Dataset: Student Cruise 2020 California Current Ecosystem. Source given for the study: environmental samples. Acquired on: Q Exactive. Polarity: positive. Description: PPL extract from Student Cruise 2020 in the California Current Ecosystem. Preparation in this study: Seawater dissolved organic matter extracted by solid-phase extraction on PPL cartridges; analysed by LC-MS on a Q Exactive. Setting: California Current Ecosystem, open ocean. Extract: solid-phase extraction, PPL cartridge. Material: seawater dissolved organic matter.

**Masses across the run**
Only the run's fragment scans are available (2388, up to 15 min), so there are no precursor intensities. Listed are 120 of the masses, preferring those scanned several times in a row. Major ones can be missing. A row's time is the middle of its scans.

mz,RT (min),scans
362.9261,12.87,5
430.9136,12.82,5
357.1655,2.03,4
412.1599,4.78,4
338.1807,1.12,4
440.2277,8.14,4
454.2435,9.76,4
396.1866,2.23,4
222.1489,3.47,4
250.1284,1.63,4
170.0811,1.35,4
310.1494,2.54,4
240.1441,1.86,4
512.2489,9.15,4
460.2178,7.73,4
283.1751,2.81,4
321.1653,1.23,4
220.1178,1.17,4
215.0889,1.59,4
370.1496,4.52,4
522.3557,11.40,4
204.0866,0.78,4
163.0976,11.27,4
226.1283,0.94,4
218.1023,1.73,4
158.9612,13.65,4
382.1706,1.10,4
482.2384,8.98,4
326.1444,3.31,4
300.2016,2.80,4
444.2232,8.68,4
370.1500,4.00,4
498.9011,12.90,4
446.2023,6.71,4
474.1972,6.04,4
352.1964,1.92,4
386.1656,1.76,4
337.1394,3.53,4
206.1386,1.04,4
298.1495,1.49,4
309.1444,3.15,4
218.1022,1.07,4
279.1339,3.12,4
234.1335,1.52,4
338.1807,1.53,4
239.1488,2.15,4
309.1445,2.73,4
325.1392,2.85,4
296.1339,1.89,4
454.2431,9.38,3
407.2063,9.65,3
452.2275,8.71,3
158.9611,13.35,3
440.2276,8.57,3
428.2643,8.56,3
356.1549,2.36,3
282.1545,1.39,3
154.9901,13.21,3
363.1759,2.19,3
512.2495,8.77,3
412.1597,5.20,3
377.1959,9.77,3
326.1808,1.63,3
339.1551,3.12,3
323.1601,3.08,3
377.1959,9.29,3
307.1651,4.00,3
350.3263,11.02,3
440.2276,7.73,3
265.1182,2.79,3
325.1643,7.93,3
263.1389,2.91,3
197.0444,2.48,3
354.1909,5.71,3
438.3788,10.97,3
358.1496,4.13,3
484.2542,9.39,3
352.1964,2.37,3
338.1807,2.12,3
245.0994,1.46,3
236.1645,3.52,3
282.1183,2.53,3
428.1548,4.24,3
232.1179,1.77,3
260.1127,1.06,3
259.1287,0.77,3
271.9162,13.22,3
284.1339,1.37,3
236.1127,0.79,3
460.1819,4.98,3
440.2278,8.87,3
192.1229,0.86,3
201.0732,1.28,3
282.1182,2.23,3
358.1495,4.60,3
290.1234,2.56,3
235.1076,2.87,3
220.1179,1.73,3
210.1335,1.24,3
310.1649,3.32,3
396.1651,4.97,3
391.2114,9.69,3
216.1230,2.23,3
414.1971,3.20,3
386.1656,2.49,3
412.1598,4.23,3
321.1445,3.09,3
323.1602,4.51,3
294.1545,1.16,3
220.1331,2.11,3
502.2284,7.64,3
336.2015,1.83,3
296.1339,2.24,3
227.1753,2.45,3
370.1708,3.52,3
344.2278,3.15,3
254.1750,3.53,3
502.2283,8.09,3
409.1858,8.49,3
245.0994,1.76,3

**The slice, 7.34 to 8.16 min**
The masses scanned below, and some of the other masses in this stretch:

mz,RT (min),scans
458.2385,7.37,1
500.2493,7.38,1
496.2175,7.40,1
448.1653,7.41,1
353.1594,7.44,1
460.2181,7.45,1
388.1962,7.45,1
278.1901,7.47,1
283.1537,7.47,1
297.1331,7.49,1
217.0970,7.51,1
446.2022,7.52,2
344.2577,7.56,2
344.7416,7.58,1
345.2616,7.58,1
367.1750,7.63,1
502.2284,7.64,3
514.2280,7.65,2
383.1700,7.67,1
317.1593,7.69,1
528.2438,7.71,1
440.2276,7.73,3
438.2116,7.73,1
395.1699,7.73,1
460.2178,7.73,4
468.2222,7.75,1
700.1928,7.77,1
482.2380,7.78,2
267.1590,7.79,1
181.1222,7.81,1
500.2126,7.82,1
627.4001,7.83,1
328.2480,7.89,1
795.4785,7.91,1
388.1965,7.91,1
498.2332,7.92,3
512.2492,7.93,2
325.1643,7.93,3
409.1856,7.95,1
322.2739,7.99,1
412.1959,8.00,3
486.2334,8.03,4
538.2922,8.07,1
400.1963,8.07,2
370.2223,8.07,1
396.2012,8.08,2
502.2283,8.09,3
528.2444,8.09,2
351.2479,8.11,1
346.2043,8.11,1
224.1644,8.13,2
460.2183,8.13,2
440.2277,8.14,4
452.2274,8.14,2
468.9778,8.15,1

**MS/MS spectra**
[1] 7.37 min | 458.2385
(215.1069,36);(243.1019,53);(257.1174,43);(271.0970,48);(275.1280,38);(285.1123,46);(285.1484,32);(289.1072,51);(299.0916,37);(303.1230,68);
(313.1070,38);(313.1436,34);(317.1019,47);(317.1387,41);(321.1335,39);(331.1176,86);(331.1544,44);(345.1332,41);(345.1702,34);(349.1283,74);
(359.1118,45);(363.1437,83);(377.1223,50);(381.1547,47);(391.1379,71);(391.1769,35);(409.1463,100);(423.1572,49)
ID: Likely formula C22H32O9 ([M+NH4]+, ion C22H36NO9+). Much of the strong signal is not assigned to this ion.

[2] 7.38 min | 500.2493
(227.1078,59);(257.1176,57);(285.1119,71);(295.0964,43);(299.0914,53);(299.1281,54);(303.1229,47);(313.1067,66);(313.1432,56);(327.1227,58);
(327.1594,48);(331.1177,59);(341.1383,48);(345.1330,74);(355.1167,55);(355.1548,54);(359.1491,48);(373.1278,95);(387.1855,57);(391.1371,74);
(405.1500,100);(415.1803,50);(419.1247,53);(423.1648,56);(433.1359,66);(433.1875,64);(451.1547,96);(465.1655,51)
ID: Ion formula probably C24H38NO10+. Another ion of the same compound would help confirm this. Much of the strong signal is not assigned to this ion.

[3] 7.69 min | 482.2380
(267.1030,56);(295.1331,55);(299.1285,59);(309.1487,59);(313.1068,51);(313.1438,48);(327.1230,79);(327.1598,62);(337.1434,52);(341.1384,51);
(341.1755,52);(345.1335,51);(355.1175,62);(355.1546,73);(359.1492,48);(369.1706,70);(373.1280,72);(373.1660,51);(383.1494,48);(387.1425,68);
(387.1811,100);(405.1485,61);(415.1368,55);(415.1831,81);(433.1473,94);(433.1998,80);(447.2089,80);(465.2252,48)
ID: Likely formula C24H32O9 ([M+NH4]+, ion C24H36NO9+). Much of the strong signal is not assigned to this ion.

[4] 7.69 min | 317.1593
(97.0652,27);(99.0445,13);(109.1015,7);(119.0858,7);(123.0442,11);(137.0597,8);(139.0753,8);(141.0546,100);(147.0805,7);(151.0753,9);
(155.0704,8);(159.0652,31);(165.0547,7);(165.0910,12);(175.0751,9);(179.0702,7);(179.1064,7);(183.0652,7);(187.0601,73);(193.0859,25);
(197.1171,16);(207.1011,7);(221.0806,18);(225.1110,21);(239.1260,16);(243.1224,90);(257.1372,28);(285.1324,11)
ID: Likely formula C15H24O7 ([M+H]+, ion C15H25O7+).
Peaks:
  221.0806: C12H13O4+
  197.1171: C11H17O3+
  187.0601: C8H11O5+
  183.0652: C9H11O4+
  179.1064: C11H15O2+
  165.0910: C10H13O2+
  165.0547: C9H9O3+
  159.0652: C7H11O4+
  155.0704: C8H11O3+
  151.0753: C9H11O2+
  147.0805: C10H11O+
  141.0546: C7H9O3+
  139.0753: C8H11O2+
  137.0597: C8H9O2+
  123.0442: C7H7O2+
  119.0858: C9H11+
  109.1015: C8H13+
  99.0445: C5H7O2+
  97.0652: C6H9O+

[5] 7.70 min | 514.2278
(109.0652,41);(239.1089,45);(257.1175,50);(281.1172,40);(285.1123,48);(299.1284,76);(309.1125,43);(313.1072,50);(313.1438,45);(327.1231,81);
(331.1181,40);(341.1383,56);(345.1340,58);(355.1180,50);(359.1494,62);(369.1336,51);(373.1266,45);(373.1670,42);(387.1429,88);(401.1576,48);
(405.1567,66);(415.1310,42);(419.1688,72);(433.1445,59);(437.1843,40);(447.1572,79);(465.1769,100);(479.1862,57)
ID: Ion formula probably C24H36NO11+. This scan alone may not settle the call.

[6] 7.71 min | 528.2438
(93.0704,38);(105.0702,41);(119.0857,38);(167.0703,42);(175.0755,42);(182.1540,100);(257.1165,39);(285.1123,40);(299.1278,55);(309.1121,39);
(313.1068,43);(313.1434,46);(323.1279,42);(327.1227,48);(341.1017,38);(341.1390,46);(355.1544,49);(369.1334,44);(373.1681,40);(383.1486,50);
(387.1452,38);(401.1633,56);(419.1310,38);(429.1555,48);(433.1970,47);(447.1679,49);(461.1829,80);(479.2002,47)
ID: Ion formula probably C25H38NO11+. This scan alone may not settle the call.

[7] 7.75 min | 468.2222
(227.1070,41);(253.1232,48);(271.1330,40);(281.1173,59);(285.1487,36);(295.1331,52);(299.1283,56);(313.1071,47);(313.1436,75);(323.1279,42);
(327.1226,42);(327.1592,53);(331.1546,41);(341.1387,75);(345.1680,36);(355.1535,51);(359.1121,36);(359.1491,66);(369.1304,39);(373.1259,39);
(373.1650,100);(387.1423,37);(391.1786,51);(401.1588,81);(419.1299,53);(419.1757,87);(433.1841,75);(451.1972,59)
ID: Likely formula C23H30O9 ([M+NH4]+, ion C23H34NO9+).

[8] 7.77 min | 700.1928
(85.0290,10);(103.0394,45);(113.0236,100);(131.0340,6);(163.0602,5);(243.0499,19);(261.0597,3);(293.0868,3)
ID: Likely formula C26H34O21 ([M+NH4]+, ion C26H38NO21+).
Peaks:
  243.0499: C10H11O7+
  163.0602: C6H11O5+
  131.0340: C5H7O4+
  113.0236: C5H5O3+
  103.0394: C4H7O3+
  85.0290: C4H5O2+

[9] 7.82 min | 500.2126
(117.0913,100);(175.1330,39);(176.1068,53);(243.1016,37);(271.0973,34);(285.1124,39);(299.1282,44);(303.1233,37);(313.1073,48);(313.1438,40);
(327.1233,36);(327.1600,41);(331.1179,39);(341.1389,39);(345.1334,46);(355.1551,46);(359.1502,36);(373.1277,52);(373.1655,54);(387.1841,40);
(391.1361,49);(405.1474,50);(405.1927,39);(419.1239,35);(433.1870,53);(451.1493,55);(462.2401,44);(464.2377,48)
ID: Ion formula probably C23H34NO11+. Another ion of the same compound would help confirm this.

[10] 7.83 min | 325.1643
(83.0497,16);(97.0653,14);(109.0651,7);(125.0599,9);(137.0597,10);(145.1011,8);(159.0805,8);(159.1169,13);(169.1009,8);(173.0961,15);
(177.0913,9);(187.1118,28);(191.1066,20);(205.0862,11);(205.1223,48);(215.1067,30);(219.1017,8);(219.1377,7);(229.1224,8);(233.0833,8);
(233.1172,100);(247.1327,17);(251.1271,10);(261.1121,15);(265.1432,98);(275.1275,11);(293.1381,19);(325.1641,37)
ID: Likely formula C17H24O6 ([M+H]+, ion C17H25O6+).
Peaks:
  325.1641: precursor
  265.1432: C15H21O4+ (C2H4O2 lost)
  261.1121: C15H17O4+
  247.1327: C15H19O3+ (C2H6O3 lost)
  233.1172: C14H17O3+ (C3H8O3 lost)
  229.1224: C15H17O2+
  219.1377: C14H19O2+
  219.1017: C13H15O3+
  215.1067: C14H15O2+
  205.1223: C13H17O2+
  205.0862: C12H13O3+
  191.1066: C12H15O2+
  187.1118: C13H15O+
  177.0913: C11H13O2+
  173.0961: C12H13O+
  169.1009: C13H13+
  159.1169: C12H15+
  159.0805: C11H11O+
  145.1011: C11H13+
  137.0597: C8H9O2+
  125.0599: C7H9O2+
  109.0651: C7H9O+
  97.0653: C6H9O+
  83.0497: C5H7O+

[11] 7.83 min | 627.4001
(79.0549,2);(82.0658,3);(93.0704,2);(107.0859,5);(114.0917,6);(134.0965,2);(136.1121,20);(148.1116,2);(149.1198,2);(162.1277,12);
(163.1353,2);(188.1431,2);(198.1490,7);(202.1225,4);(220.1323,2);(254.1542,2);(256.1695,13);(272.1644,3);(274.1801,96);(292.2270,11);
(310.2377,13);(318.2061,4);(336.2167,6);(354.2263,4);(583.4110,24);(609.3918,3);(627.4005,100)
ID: Likely formula C36H54N2O7 ([M+H]+, ion C36H55N2O7+).
Peaks:
  627.4005: precursor
  583.4110: C35H55N2O5+ (CO2 lost)
  310.2377: C18H32NO3+
  292.2270: C18H30NO2+
  274.1801: C17H24NO2+
  256.1695: C17H22NO+
  198.1490: C11H20NO2+
  162.1277: C11H16N+
  136.1121: C9H14N+
  114.0917: C6H12NO+
  107.0859: C8H11+

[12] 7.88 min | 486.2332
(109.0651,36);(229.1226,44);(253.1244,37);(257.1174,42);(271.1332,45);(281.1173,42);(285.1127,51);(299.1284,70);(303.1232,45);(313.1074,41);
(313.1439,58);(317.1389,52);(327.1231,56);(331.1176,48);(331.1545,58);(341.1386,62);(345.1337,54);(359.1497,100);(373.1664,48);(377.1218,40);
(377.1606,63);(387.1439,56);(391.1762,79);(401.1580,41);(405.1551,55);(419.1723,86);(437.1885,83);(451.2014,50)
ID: Likely formula C23H32O10 ([M+NH4]+, ion C23H36NO10+).

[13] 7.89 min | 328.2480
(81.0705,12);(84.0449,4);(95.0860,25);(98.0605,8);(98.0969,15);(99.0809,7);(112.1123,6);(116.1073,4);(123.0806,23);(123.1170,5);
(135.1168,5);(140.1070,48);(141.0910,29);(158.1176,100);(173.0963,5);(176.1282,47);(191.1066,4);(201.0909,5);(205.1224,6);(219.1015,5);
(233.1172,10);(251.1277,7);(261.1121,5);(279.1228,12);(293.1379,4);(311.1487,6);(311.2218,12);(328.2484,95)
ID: Tentatively CC(C)CC1NC(=O)CCCCCCCC(C)OC(=O)CC1O or a related isomer (C18H33NO4, [M+H]+).
Peaks:
  328.2484: precursor
  311.2218: C18H31O4+ (NH3 lost)
  176.1282: C8H18NO3+
  173.0963: C12H13O+
  158.1176: C8H16NO2+
  141.0910: C8H13O2+
  140.1070: C8H14NO+
  135.1168: C10H15+
  123.1170: C9H15+
  123.0806: C8H11O+
  116.1073: C6H14NO+
  112.1123: C7H14N+
  99.0809: C6H11O+
  98.0969: C6H12N+
  98.0605: C5H8NO+
  95.0860: C7H11+
  84.0449: C4H6NO+
  81.0705: C6H9+

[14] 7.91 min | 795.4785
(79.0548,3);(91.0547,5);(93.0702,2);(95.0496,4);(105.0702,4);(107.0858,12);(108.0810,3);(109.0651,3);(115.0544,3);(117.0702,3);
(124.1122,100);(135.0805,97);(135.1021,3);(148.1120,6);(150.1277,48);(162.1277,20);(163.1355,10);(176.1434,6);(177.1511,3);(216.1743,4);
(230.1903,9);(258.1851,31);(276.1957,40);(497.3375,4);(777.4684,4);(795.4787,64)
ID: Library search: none. No confident formula. Fragments with one fitting formula: 150.1277 C10H16N+, 135.0805 C9H11O+, 124.1122 C8H14N+, 107.0858 C8H11+.

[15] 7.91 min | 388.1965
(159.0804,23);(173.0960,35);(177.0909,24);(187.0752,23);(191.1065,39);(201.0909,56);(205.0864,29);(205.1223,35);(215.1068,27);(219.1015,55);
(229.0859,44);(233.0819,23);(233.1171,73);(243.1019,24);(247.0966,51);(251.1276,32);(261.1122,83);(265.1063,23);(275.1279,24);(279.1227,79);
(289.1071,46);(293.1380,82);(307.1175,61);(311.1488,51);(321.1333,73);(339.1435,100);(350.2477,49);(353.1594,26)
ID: Likely formula C18H26O8 ([M+NH4]+, ion C18H30NO8+).
Peaks:
  353.1594: C18H25O7+ (H2O + NH3 lost)
  321.1333: C17H21O6+
  311.1488: C16H23O6+ (C2H7NO2 lost)
  307.1175: C16H19O6+
  289.1071: C16H17O5+
  279.1227: C15H19O5+
  275.1279: C16H19O4+
  261.1122: C15H17O4+
  251.1276: C14H19O4+
  243.1019: C15H15O3+
  205.1223: C13H17O2+
  205.0864: C12H13O3+
  201.0909: C13H13O2+
  191.1065: C12H15O2+
  187.0752: C12H11O2+
  177.0909: C11H13O2+
  173.0960: C12H13O+
  159.0804: C11H11O+

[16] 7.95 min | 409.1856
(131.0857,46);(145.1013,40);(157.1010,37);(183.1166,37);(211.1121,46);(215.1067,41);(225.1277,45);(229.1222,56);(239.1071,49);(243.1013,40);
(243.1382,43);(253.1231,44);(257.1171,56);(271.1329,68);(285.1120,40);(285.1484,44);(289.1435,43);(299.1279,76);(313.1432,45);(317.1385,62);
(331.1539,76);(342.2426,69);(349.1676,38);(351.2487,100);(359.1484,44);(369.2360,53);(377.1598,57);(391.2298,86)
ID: Likely formula C21H28O8 ([M+H]+, ion C21H29O8+).
Peaks:
  377.1598: C20H25O7+ (CH4O lost)
  317.1385: C18H21O5+ (C3H8O3 lost)
  299.1279: C18H19O4+
  289.1435: C17H21O4+
  285.1484: C18H21O3+
  271.1329: C17H19O3+
  257.1171: C16H17O3+
  243.1382: C16H19O2+
  243.1013: C15H15O3+
  229.1222: C15H17O2+
  225.1277: C16H17O+
  215.1067: C14H15O2+
  211.1121: C15H15O+
  183.1166: C14H15+
  157.1010: C12H13+
  145.1013: C11H13+
  131.0857: C10H11+

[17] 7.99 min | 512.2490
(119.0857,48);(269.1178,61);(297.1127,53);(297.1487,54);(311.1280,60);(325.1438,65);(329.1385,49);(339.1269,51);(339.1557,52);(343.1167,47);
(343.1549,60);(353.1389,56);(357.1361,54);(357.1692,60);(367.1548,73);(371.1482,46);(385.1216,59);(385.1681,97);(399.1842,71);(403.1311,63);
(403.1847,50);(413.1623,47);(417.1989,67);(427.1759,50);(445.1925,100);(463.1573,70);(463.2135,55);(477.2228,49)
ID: Ion formula probably C25H38NO10+. This scan alone may not settle the call.

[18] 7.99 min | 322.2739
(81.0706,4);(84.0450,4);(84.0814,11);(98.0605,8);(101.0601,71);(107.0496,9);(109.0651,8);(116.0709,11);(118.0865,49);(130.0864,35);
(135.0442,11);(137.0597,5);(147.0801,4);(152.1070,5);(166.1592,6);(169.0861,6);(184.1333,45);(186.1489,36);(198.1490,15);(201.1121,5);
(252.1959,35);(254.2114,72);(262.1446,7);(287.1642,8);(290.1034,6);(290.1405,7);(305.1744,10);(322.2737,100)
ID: Likely formula C20H35NO2 ([M+H]+, ion C20H36NO2+).
Peaks:
  322.2737: precursor
  254.2114: C15H28NO2+ (C5H8 lost)
  252.1959: C15H26NO2+ (C5H10 lost)
  198.1490: C11H20NO2+
  186.1489: C10H20NO2+
  184.1333: C10H18NO2+
  166.1592: C11H20N+
  152.1070: C9H14NO+
  147.0801: C10H11O+
  137.0597: C8H9O2+
  135.0442: C8H7O2+
  130.0864: C6H12NO2+
  118.0865: C5H12NO2+
  116.0709: C5H10NO2+
  109.0651: C7H9O+
  107.0496: C7H7O+
  101.0601: C5H9O2+
  98.0605: C5H8NO+
  84.0814: C5H10N+
  84.0450: C4H6NO+
  81.0706: C6H9+

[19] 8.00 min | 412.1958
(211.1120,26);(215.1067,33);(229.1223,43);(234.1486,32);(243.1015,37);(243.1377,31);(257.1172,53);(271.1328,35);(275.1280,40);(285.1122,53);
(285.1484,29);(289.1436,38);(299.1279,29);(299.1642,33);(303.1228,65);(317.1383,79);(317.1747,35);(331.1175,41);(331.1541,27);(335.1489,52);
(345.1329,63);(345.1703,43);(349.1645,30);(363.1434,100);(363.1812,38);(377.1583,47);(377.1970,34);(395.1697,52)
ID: Ion formula C20H30NO8+; adduct and structure open.
Peaks:
  349.1645: C19H25O6+ (CH5NO2 lost)
  335.1489: C18H23O6+ (C2H7NO2 lost)
  331.1541: C19H23O5+
  317.1747: C19H25O4+ (CH5NO4 lost)
  317.1383: C18H21O5+
  303.1228: C17H19O5+
  299.1642: C19H23O3+
  299.1279: C18H19O4+
  289.1436: C17H21O4+
  285.1484: C18H21O3+
  285.1122: C17H17O4+
  275.1280: C16H19O4+
  271.1328: C17H19O3+
  243.1377: C16H19O2+
  234.1486: C14H20NO2+
  229.1223: C15H17O2+
  215.1067: C14H15O2+
  211.1120: C15H15O+

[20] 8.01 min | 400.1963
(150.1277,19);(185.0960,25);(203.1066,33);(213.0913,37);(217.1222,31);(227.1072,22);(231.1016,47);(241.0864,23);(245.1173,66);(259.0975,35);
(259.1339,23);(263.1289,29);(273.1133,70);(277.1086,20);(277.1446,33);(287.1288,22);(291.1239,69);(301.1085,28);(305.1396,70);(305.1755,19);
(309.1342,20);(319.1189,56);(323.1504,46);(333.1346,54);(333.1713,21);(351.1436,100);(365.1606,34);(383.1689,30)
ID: Likely formula C19H26O8 ([M+NH4]+, ion C19H30NO8+).
Peaks:
  365.1606: C19H25O7+ (H2O + NH3 lost)
  333.1346: C18H21O6+
  323.1504: C17H23O6+ (C2H7NO2 lost)
  319.1189: C17H19O6+
  309.1342: C16H21O6+ (C3H9NO2 lost)
  305.1755: C18H25O4+ (CH5NO4 lost)
  305.1396: C17H21O5+
  301.1085: C17H17O5+
  291.1239: C16H19O5+
  287.1288: C17H19O4+
  277.1446: C16H21O4+
  273.1133: C16H17O4+
  263.1289: C15H19O4+
  259.1339: C16H19O3+
  217.1222: C14H17O2+
  213.0913: C14H13O2+
  203.1066: C13H15O2+
  185.0960: C13H13O+
  150.1277: C10H16N+

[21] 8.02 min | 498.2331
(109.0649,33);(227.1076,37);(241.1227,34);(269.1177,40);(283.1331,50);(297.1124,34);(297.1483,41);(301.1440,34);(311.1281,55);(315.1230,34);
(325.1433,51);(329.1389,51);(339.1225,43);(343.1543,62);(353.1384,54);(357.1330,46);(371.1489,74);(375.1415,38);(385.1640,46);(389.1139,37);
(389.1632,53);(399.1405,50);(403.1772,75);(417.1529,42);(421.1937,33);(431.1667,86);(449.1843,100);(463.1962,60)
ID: Ion formula probably C24H36NO10+.

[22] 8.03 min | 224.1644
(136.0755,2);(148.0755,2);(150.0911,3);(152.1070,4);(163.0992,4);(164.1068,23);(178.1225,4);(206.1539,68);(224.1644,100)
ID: Likely formula C13H21NO2 ([M+H]+, ion C13H22NO2+).
Peaks:
  224.1644: precursor
  206.1539: C13H20NO+ (H2O lost)
  178.1225: C11H16NO+ (C2H6O lost)
  164.1068: C10H14NO+ (C3H8O lost)
  152.1070: C9H14NO+ (C4H8O lost)
  150.0911: C9H12NO+ (C4H10O lost)

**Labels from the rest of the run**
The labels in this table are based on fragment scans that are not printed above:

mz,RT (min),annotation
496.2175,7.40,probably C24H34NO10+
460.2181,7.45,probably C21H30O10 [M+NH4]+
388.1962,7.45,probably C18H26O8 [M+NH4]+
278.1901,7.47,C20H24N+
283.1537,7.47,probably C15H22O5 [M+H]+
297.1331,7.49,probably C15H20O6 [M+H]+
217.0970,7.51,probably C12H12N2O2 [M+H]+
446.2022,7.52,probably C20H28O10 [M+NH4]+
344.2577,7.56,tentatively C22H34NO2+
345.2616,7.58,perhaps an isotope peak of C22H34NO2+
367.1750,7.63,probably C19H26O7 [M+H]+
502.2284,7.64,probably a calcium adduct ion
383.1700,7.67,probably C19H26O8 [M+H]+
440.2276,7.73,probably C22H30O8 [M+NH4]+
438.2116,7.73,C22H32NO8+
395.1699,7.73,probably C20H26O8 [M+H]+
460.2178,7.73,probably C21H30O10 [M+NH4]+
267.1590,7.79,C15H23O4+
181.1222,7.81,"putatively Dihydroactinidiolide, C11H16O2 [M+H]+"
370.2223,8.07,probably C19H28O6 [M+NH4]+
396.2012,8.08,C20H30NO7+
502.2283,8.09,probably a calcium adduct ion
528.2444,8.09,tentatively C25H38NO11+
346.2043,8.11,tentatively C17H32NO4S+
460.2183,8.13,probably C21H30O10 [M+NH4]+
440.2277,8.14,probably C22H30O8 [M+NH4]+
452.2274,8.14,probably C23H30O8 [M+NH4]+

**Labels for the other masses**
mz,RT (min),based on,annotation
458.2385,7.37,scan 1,probably C22H32O9 [M+NH4]+ (the spectrum may be mixed)
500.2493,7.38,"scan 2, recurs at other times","tentatively C24H38NO10+ (the spectrum may be mixed) (perhaps background, or a peak's tail)"
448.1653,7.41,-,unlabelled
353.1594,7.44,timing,probably [M+H-H2O]+ of the molecule that gives 388.1962 (C18H26O8)
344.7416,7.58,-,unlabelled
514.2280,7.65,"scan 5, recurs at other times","tentatively C24H36NO11+ (perhaps background, or a peak's tail)"
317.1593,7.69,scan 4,probably C15H24O7 [M+H]+
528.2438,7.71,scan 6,tentatively C25H38NO11+
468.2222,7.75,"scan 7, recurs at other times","probably C23H30O9 [M+NH4]+ (perhaps background, or a peak's tail)"
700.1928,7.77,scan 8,probably C26H34O21 [M+NH4]+
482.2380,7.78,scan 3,probably C24H32O9 [M+NH4]+ (the spectrum may be mixed)
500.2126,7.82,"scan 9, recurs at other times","tentatively C23H34NO11+ (perhaps background, or a peak's tail)"
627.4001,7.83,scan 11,probably C36H54N2O7 [M+H]+
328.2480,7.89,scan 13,"tentatively CC(C)CC1NC(=O)CCCCCCCC(C)OC(=O)CC1O or an isomer, C18H33NO4 [M+H]+"
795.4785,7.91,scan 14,unlabelled
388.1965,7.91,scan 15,probably C18H26O8 [M+NH4]+
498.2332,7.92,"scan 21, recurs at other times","tentatively C24H36NO10+ (perhaps background, or a peak's tail)"
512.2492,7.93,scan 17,tentatively C25H38NO10+
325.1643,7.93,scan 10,probably C17H24O6 [M+H]+
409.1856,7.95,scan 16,probably C21H28O8 [M+H]+
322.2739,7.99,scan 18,probably C20H35NO2 [M+H]+
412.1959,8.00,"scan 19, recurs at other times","C20H30NO8+ (perhaps background, or a peak's tail)"
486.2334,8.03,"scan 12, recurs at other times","probably C23H32O10 [M+NH4]+ (perhaps background, or a peak's tail)"
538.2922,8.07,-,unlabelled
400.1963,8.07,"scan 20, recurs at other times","probably C19H26O8 [M+NH4]+ (perhaps background, or a peak's tail)"
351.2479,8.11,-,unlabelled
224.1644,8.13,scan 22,probably C13H21NO2 [M+H]+
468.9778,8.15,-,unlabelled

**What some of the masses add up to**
- At 7.45 min, 2 masses probably come from one molecule, C18H26O8: 388.1962 [M+NH4]+ and 353.1594 [M+H-H2O]+.